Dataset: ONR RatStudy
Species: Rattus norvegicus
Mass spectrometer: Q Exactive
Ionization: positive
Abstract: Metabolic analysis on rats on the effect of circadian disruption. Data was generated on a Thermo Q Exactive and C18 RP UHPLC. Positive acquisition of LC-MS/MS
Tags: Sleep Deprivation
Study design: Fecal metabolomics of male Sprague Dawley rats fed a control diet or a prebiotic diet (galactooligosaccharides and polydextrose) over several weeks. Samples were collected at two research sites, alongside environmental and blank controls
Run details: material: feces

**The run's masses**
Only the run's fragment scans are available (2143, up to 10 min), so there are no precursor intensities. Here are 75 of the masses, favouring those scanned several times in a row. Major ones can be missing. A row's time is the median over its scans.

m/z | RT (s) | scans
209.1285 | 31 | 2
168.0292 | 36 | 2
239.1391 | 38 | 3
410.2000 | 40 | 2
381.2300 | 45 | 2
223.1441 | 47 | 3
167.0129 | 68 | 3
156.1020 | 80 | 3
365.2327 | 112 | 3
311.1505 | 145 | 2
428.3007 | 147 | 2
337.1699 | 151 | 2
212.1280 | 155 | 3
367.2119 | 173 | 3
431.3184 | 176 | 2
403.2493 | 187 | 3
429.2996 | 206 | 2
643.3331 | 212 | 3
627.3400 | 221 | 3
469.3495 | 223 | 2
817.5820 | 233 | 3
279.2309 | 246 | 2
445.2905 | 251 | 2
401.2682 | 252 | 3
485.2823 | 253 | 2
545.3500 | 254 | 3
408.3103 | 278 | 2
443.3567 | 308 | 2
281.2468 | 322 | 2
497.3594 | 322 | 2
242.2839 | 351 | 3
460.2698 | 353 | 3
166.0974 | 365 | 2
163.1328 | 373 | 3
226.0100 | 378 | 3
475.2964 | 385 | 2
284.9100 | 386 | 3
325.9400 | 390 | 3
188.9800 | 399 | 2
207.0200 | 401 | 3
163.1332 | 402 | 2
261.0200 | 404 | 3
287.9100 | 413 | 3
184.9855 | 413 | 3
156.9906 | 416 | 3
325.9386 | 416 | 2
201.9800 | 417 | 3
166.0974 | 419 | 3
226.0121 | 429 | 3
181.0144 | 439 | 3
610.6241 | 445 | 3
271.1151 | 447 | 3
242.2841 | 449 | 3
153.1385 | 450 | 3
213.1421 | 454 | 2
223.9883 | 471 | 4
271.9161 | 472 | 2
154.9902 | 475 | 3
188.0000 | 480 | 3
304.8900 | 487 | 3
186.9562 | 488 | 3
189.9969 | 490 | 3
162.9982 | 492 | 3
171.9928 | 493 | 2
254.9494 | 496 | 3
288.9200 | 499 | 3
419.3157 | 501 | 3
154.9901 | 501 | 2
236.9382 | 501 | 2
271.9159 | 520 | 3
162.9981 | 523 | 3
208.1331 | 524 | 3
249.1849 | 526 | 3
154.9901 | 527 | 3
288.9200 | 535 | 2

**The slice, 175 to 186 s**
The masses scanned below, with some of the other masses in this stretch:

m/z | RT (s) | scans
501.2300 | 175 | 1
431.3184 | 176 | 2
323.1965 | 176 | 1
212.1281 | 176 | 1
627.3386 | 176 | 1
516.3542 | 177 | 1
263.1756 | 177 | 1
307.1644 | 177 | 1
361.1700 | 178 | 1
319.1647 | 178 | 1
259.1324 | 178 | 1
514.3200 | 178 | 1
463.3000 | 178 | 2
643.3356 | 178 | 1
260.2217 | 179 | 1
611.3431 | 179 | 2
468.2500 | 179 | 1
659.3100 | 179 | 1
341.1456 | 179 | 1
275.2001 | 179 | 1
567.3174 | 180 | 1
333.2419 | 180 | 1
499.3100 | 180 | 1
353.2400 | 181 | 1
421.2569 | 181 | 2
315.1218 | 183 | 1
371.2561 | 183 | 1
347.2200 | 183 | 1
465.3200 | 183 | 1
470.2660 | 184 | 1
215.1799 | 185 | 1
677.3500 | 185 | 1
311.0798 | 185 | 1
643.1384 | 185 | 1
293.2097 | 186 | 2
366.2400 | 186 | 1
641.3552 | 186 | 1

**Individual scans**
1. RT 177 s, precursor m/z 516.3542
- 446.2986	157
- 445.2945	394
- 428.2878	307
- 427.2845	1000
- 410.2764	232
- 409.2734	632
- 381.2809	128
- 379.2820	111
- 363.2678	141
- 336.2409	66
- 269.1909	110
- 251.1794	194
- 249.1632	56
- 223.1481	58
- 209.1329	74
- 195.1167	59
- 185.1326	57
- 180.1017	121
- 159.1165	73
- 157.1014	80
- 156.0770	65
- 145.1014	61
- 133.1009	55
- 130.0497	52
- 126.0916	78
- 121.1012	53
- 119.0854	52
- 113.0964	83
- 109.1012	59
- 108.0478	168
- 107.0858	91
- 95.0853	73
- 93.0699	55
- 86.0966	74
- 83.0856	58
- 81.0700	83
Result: Ion formula C27H50NO8+; adduct and structure open. Likely class: Steroids and steroid derivatives.
Assigned peaks:
- 81.0700: C6H9+
- 83.0856: C6H11+
- 93.0699: C7H9+
- 95.0853: C7H11+
- 107.0858: C8H11+
- 109.1012: C8H13+
- 113.0964: C7H13O+
- 119.0854: C9H11+
- 121.1012: C9H13+
- 133.1009: C10H13+
- 145.1014: C11H13+
- 157.1014: C12H13+
- 159.1165: C12H15+
- 180.1017: C10H14NO2+
- 185.1326: C14H17+
- 195.1167: C15H15+
- 209.1329: C16H17+
- 223.1481: C17H19+
- 249.1632: C19H21+
- 251.1794: C19H23+
- 269.1909: C19H25O+
- 379.2820: C23H39O4+
- 381.2809: C26H37O2+
- 427.2845: C27H39O4+
- 445.2945: C27H41O5+

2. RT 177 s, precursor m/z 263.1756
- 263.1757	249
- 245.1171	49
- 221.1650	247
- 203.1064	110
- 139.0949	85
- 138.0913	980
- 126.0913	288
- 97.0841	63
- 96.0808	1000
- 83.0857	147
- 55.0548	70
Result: Tentative composition C15H23N2O2+.
Assigned peaks:
- 55.0548: C4H7+
- 83.0857: C6H11+
- 96.0808: C6H10N+
- 126.0913: C7H12NO+
- 138.0913: C8H12NO+
- 203.1064: C13H15O2+ (C2H8N2 lost)
- 221.1650: C13H21N2O+ (C2H2O lost)
- 263.1757: precursor

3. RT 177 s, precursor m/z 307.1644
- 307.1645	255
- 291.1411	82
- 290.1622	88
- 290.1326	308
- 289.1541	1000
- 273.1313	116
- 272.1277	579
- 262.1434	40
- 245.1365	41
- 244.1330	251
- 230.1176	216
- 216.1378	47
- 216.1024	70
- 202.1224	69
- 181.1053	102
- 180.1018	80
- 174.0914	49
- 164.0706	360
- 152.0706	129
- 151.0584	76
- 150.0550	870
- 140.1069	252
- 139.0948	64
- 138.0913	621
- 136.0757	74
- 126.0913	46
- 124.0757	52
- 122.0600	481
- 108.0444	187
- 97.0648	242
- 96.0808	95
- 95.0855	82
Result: Ion formula C16H23N2O4+; adduct and structure open.
Assigned peaks:
- 95.0855: C7H11+
- 96.0808: C6H10N+
- 97.0648: C6H9O+
- 108.0444: C6H6NO+
- 122.0600: C7H8NO+
- 124.0757: C7H10NO+
- 126.0913: C7H12NO+
- 136.0757: C8H10NO+
- 138.0913: C8H12NO+
- 140.1069: C8H14NO+
- 150.0550: C8H8NO2+
- 152.0706: C8H10NO2+
- 164.0706: C9H10NO2+
- 174.0914: C11H12NO+
- 180.1018: C10H14NO2+
- 202.1224: C13H16NO+
- 216.1024: C13H14NO2+ (C3H9NO2 lost)
- 216.1378: C14H18NO+ (C2H5NO3 lost)
- 230.1176: C14H16NO2+ (C2H7NO2 lost)
- 244.1330: C15H18NO2+ (CH5NO2 lost)
- 262.1434: C15H20NO3+ (CH3NO lost)
- 272.1277: C16H18NO3+ (H2O + NH3 lost)
- 289.1541: C16H21N2O3+ (H2O lost)
- 307.1645: precursor

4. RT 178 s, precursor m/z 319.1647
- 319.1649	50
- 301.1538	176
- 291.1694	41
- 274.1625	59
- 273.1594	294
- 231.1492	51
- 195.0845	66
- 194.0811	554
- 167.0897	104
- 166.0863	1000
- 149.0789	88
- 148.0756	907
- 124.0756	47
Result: Ion formula C17H23N2O4+; adduct and structure open.
Assigned peaks:
- 124.0756: C7H10NO+
- 148.0756: C9H10NO+
- 166.0863: C9H12NO2+
- 194.0811: C10H12NO3+
- 231.1492: C14H19N2O+ (C3H4O3 lost)
- 273.1594: C16H21N2O2+ (CH2O2 lost)
- 291.1694: C16H23N2O3+ (CO lost)
- 301.1538: C17H21N2O3+ (H2O lost)
- 319.1649: precursor

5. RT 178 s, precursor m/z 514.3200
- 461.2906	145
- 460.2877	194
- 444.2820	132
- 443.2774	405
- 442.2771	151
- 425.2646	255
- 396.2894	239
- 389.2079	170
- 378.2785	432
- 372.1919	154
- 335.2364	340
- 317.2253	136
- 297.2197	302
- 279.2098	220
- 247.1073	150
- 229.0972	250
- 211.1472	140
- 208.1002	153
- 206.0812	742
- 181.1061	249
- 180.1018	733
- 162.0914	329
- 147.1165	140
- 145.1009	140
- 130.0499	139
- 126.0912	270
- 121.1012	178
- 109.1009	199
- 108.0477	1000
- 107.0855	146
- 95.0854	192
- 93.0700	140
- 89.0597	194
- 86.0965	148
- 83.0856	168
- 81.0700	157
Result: C27H48NO6S+; most likely C27H47NO6S as [M+H]+. No structure assigned. Likely class: Steroids and steroid derivatives. This scan alone may not settle the call.
Assigned peaks:
- 81.0700: C6H9+
- 83.0856: C6H11+
- 86.0965: C5H12N+
- 93.0700: C7H9+
- 95.0854: C7H11+
- 107.0855: C8H11+
- 108.0477: C3H10NOS+
- 109.1009: C8H13+
- 121.1012: C9H13+
- 126.0912: C7H12NO+
- 130.0499: C5H8NO3+
- 145.1009: C11H13+
- 147.1165: C11H15+
- 162.0914: C10H12NO+
- 180.1018: C10H14NO2+
- 206.0812: C11H12NO3+
- 208.1002: C8H18NO3S+
- 211.1472: C16H19+
- 279.2098: C21H27+
- 317.2253: C24H29+
- 335.2364: C24H31O+
- 378.2785: C26H36NO+
- 396.2894: C26H38NO2+
- 442.2771: C27H40NO2S+
- 460.2877: C27H42NO3S+ (3 H2O lost)
- 461.2906: C24H45O6S+ (C3H3N lost)
Candidates for C27H47NO6S [M+H]+, with the chance of each:
- CC(CCC(=O)NCCS(C)=O)C1CCC2C3C(O)C(O)C4CC(O)CCC4(C)C3CC(O)C12C (in silico) 0.10
- none of these 0.90

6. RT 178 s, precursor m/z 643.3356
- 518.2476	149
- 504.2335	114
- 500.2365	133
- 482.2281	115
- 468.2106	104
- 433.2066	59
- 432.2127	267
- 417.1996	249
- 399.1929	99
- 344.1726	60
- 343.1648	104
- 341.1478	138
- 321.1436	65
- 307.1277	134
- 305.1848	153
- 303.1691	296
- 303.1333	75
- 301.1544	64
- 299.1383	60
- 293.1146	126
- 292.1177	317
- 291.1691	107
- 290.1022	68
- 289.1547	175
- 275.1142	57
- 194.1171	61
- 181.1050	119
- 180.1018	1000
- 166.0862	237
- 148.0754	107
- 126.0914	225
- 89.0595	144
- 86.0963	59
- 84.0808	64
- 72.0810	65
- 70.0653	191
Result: Low-mass fragments fit 89.0595 C4H9O2+, 86.0963 C5H12N+, 84.0808 C5H10N+, 72.0810 C4H10N+, 70.0653 C4H8N+. Often a marker: 70.0653 (proline immonium); isomers are possible.

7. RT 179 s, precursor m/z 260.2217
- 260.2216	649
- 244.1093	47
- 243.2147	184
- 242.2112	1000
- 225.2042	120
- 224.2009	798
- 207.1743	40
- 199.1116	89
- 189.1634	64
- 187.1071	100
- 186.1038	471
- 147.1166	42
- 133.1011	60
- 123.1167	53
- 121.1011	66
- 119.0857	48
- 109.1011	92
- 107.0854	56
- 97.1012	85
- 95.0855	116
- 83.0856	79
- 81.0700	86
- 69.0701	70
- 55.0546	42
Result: C14H30NO3+; most likely C14H29NO3 as [M+H]+. No structure assigned. Likely class: Fatty Acyls.
Assigned peaks:
- 55.0546: C4H7+
- 69.0701: C5H9+
- 81.0700: C6H9+
- 83.0856: C6H11+
- 95.0855: C7H11+
- 97.1012: C7H13+
- 107.0854: C8H11+
- 109.1011: C8H13+
- 119.0857: C9H11+
- 121.1011: C9H13+
- 123.1167: C9H15+
- 133.1011: C10H13+
- 147.1166: C11H15+
- 189.1634: C14H21+
- 207.1743: C14H23O+ (2 H2O + NH3 lost)
- 224.2009: C14H26NO+ (2 H2O lost)
- 242.2112: C14H28NO2+ (H2O lost)
- 260.2216: precursor

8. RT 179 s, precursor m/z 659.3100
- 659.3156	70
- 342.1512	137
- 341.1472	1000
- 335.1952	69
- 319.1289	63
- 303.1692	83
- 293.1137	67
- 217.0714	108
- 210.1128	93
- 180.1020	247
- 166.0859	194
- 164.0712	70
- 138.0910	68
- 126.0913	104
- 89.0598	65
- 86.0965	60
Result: Tentative composition C34H44N4NaO8+. Another ion of the same compound would help confirm this.
Assigned peaks:
- 86.0965: C5H12N+
- 126.0913: C7H12NO+
- 138.0910: C8H12NO+
- 164.0712: C9H10NO2+
- 166.0859: C9H12NO2+
- 180.1020: C10H14NO2+
- 210.1128: C11H16NO3+

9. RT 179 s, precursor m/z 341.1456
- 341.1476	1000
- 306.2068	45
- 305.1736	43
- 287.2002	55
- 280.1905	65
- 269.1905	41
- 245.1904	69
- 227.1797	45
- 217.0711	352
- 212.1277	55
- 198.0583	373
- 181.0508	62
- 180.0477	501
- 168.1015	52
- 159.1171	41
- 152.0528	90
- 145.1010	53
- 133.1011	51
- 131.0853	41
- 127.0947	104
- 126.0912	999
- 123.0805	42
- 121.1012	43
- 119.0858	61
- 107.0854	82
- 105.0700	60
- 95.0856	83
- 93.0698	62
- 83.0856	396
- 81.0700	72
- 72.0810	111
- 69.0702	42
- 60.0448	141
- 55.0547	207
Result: Tentative composition C17H22N2NaO4+. Another ion of the same compound would help confirm this.
Assigned peaks:
- 55.0547: C4H7+
- 60.0448: C2H6NO+
- 69.0702: C5H9+
- 72.0810: C4H10N+
- 81.0700: C6H9+
- 83.0856: C6H11+
- 93.0698: C7H9+
- 95.0856: C7H11+
- 105.0700: C8H9+
- 107.0854: C8H11+
- 119.0858: C9H11+
- 121.1012: C9H13+
- 123.0805: C8H11O+
- 126.0912: C7H12NO+
- 131.0853: C10H11+
- 133.1011: C10H13+
- 145.1010: C11H13+
- 159.1171: C12H15+
- 168.1015: C9H14NO2+
- 212.1277: C11H18NO3+
- 217.0711: C10H12NNaO3+•
- 341.1476: precursor

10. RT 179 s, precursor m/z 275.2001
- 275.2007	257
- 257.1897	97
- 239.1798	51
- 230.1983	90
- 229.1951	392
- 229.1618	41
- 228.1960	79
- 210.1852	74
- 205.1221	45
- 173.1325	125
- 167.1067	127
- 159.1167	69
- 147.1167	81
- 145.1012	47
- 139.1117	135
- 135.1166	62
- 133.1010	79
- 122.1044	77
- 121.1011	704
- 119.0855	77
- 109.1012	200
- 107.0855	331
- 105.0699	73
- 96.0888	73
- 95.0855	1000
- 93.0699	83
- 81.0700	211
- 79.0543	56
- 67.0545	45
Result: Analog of 7-ethenyl-1,4a,7-trimethyl-3,4,4b,5,6,9,10,10a-octahydro-2H-phenanthrene-1-carboxylic acid (C=CC1(C)C=C2CCC3C(C)(C(=O)O)CCCC3(C)C2CC1); mass difference -28.0313, -C2H4. So [M+H]+ of C18H26O2. Treat the relationship as a lead only.
Assigned peaks:
- 67.0545: C5H7+
- 79.0543: C6H7+
- 81.0700: C6H9+
- 93.0699: C7H9+
- 95.0855: C7H11+
- 105.0699: C8H9+
- 107.0855: C8H11+
- 109.1012: C8H13+
- 119.0855: C9H11+
- 121.1011: C9H13+
- 133.1010: C10H13+
- 135.1166: C10H15+
- 139.1117: C9H15O+
- 145.1012: C11H13+
- 147.1167: C11H15+
- 159.1167: C12H15+
- 167.1067: C10H15O2+
- 173.1325: C13H17+
- 205.1221: C13H17O2+ (C5H10 lost)
- 229.1951: C17H25+ (CH2O2 lost)
- 239.1798: C18H23+ (2 H2O lost)
- 257.1897: C18H25O+ (H2O lost)
- 275.2007: precursor

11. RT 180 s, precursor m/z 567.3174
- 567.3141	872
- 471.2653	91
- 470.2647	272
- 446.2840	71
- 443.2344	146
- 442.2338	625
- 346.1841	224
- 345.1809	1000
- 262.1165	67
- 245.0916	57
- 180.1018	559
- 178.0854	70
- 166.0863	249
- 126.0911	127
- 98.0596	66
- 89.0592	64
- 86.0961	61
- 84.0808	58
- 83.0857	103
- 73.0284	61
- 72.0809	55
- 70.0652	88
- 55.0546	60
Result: Low-mass fragments fit 89.0592 C4H9O2+, 86.0961 C5H12N+, 84.0808 C5H10N+, 83.0857 C6H11+, 73.0284 C3H5O2+, 72.0809 C4H10N+, 70.0652 C4H8N+, 55.0546 C4H7+.

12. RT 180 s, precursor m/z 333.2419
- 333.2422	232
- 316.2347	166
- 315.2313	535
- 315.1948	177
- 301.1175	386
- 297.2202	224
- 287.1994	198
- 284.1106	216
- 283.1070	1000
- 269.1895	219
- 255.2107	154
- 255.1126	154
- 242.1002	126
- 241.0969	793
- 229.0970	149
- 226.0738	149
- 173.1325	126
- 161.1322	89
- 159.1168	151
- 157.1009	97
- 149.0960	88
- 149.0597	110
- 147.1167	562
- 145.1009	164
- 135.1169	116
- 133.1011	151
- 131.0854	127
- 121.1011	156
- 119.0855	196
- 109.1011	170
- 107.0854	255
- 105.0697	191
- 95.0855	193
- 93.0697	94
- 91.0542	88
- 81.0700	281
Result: C21H33O3+; most likely C21H32O3 as [M+H]+. No structure assigned.
Assigned peaks:
- 81.0700: C6H9+
- 91.0542: C7H7+
- 93.0697: C7H9+
- 95.0855: C7H11+
- 105.0697: C8H9+
- 107.0854: C8H11+
- 109.1011: C8H13+
- 119.0855: C9H11+
- 121.1011: C9H13+
- 131.0854: C10H11+
- 133.1011: C10H13+
- 135.1169: C10H15+
- 145.1009: C11H13+
- 147.1167: C11H15+
- 149.0597: C9H9O2+
- 149.0960: C10H13O+
- 157.1009: C12H13+
- 159.1168: C12H15+
- 161.1322: C12H17+
- 173.1325: C13H17+
- 255.2107: C19H27+ (C2H6O3 lost)
- 269.1895: C19H25O+
- 287.1994: C19H27O2+ (C2H6O lost)
- 297.2202: C21H29O+ (2 H2O lost)
- 315.2313: C21H31O2+ (H2O lost)
- 333.2422: precursor
Candidates for C21H32O3 [M+H]+, with the chance of each:
- Alfaxalone, CC(=O)C1CCC2C3CCC4CC(O)CCC4(C)C3C(=O)CC12C 0.08
- CC(=O)C1=CC(O)C2C3CCC4CC(O)CCC4(C)C3CCC12C 0.07
- CC12OCC34CCC5C(CCC6CC(O)CCC65C)C3(CCC14)O2 0.07
- C=C1CC23CCC4C(C)(CC(=O)O)CCCC4(C)C2CCC1(O)C3 0.05
- CC1(O)OCC23CCC4C(CC=C5CC(O)CCC54C)C2CCC13 0.05
- none of these 0.68

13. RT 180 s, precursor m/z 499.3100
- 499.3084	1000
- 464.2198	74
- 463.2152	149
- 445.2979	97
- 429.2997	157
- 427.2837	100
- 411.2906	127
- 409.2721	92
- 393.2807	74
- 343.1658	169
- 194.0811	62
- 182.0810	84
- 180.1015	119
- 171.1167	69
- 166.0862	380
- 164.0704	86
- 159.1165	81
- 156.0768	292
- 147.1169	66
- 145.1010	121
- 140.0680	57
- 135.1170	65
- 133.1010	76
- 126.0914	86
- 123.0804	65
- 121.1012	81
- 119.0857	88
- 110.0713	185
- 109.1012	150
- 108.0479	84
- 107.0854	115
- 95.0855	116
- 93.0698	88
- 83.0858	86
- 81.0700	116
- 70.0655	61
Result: Low-mass fragments fit 171.1167 C13H15+, 159.1165 C12H15+, 147.1169 C11H15+, 145.1010 C11H13+, 135.1170 C10H15+, 133.1010 C10H13+, 121.1012 C9H13+, 119.0857 C9H11+, 109.1012 C8H13+, 107.0854 C8H11+, 95.0855 C7H11+, 93.0698 C7H9+, 83.0858 C6H11+, 81.0700 C6H9+, 70.0655 C4H8N+. Often a marker: 70.0655 (proline immonium); isomers are possible.

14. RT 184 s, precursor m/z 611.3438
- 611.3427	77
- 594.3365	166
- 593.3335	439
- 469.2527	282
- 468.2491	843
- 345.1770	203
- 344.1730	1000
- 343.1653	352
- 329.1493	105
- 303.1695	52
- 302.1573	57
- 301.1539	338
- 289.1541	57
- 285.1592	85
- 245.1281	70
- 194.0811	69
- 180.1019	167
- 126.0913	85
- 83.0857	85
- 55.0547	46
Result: C33H47N4O7+; most likely C33H46N4O7 as [M+H]+. No structure assigned. Likely class: Tetrapyrroles and derivatives.
Assigned peaks:
- 55.0547: C4H7+
- 83.0857: C6H11+
- 126.0913: C7H12NO+
- 180.1019: C10H14NO2+
- 194.0811: C10H12NO3+
- 245.1281: C14H17N2O2+
- 285.1592: C17H21N2O2+
- 289.1541: C16H21N2O3+
- 301.1539: C17H21N2O3+
- 303.1695: C17H23N2O3+
- 329.1493: C18H21N2O4+
- 343.1653: C19H23N2O4+
- 344.1730: C19H24N2O4+•
- 468.2491: C26H34N3O5+
- 593.3335: C33H45N4O6+ (H2O lost)
- 611.3427: precursor

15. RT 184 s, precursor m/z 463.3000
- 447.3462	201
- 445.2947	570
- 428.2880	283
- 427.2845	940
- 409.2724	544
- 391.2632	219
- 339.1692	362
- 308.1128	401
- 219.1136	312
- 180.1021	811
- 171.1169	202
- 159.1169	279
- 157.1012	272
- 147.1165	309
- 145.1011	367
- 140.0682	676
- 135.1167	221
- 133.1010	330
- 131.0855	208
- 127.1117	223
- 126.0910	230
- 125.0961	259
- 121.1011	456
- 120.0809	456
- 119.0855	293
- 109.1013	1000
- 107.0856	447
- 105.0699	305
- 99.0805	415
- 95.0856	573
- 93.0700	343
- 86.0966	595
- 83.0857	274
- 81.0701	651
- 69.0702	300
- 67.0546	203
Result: Low-mass fragments fit 171.1169 C13H15+, 159.1169 C12H15+, 157.1012 C12H13+, 147.1165 C11H15+, 145.1011 C11H13+, 135.1167 C10H15+, 133.1010 C10H13+, 131.0855 C10H11+, 121.1011 C9H13+, 120.0809 C8H10N+, 119.0855 C9H11+, 109.1013 C8H13+, 107.0856 C8H11+, 105.0699 C8H9+, 95.0856 C7H11+, 93.0700 C7H9+, 86.0966 C5H12N+, 83.0857 C6H11+, 81.0701 C6H9+, 69.0702 C5H9+, 67.0546 C5H7+. Often a marker: 120.0809 (phenylalanine immonium), 86.0966 (leucine or isoleucine immonium); isomers are possible.

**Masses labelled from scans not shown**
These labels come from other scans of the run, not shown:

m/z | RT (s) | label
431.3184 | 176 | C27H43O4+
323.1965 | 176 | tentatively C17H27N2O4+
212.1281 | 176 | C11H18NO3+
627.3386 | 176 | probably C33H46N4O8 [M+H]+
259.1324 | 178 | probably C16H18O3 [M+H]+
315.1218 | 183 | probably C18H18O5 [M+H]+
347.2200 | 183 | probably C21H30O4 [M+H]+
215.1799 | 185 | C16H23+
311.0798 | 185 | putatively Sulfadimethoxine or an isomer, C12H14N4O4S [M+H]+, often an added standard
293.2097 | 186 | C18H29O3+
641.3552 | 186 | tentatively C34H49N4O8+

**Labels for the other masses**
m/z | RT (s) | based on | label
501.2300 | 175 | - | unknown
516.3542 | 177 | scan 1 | C27H50NO8+
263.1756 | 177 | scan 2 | tentatively C15H23N2O2+
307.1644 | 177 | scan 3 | C16H23N2O4+
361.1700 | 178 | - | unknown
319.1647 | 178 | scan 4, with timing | C17H23N2O4+, though it may just be [M+2Na-H]+ of the molecule that gives 275.2001 (C18H26O2)
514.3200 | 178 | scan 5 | probably C27H47NO6S [M+H]+
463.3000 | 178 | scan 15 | unknown
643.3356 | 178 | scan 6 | unknown
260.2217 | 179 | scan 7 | probably C14H29NO3 [M+H]+
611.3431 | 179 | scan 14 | probably C33H46N4O7 [M+H]+
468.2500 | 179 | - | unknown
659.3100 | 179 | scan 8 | tentatively C34H44N4NaO8+
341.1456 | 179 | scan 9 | tentatively C17H22N2NaO4+
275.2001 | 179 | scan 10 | probably C18H26O2 [M+H]+
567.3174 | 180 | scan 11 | unknown
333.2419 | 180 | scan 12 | probably C21H32O3 [M+H]+
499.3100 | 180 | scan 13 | unknown
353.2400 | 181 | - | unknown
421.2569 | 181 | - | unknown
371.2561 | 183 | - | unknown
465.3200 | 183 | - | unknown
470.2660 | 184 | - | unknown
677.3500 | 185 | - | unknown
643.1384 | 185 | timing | probably [2M+Na]+ of the molecule that gives 311.0798 (putatively Sulfadimethoxine or an isomer), often an added standard
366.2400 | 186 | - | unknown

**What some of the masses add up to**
- At 185 s, 2 masses probably come from one molecule, putatively Sulfadimethoxine or an isomer (C12H14N4O4S), often an added standard: 311.0798 [M+H]+ and 643.1384 [2M+Na]+.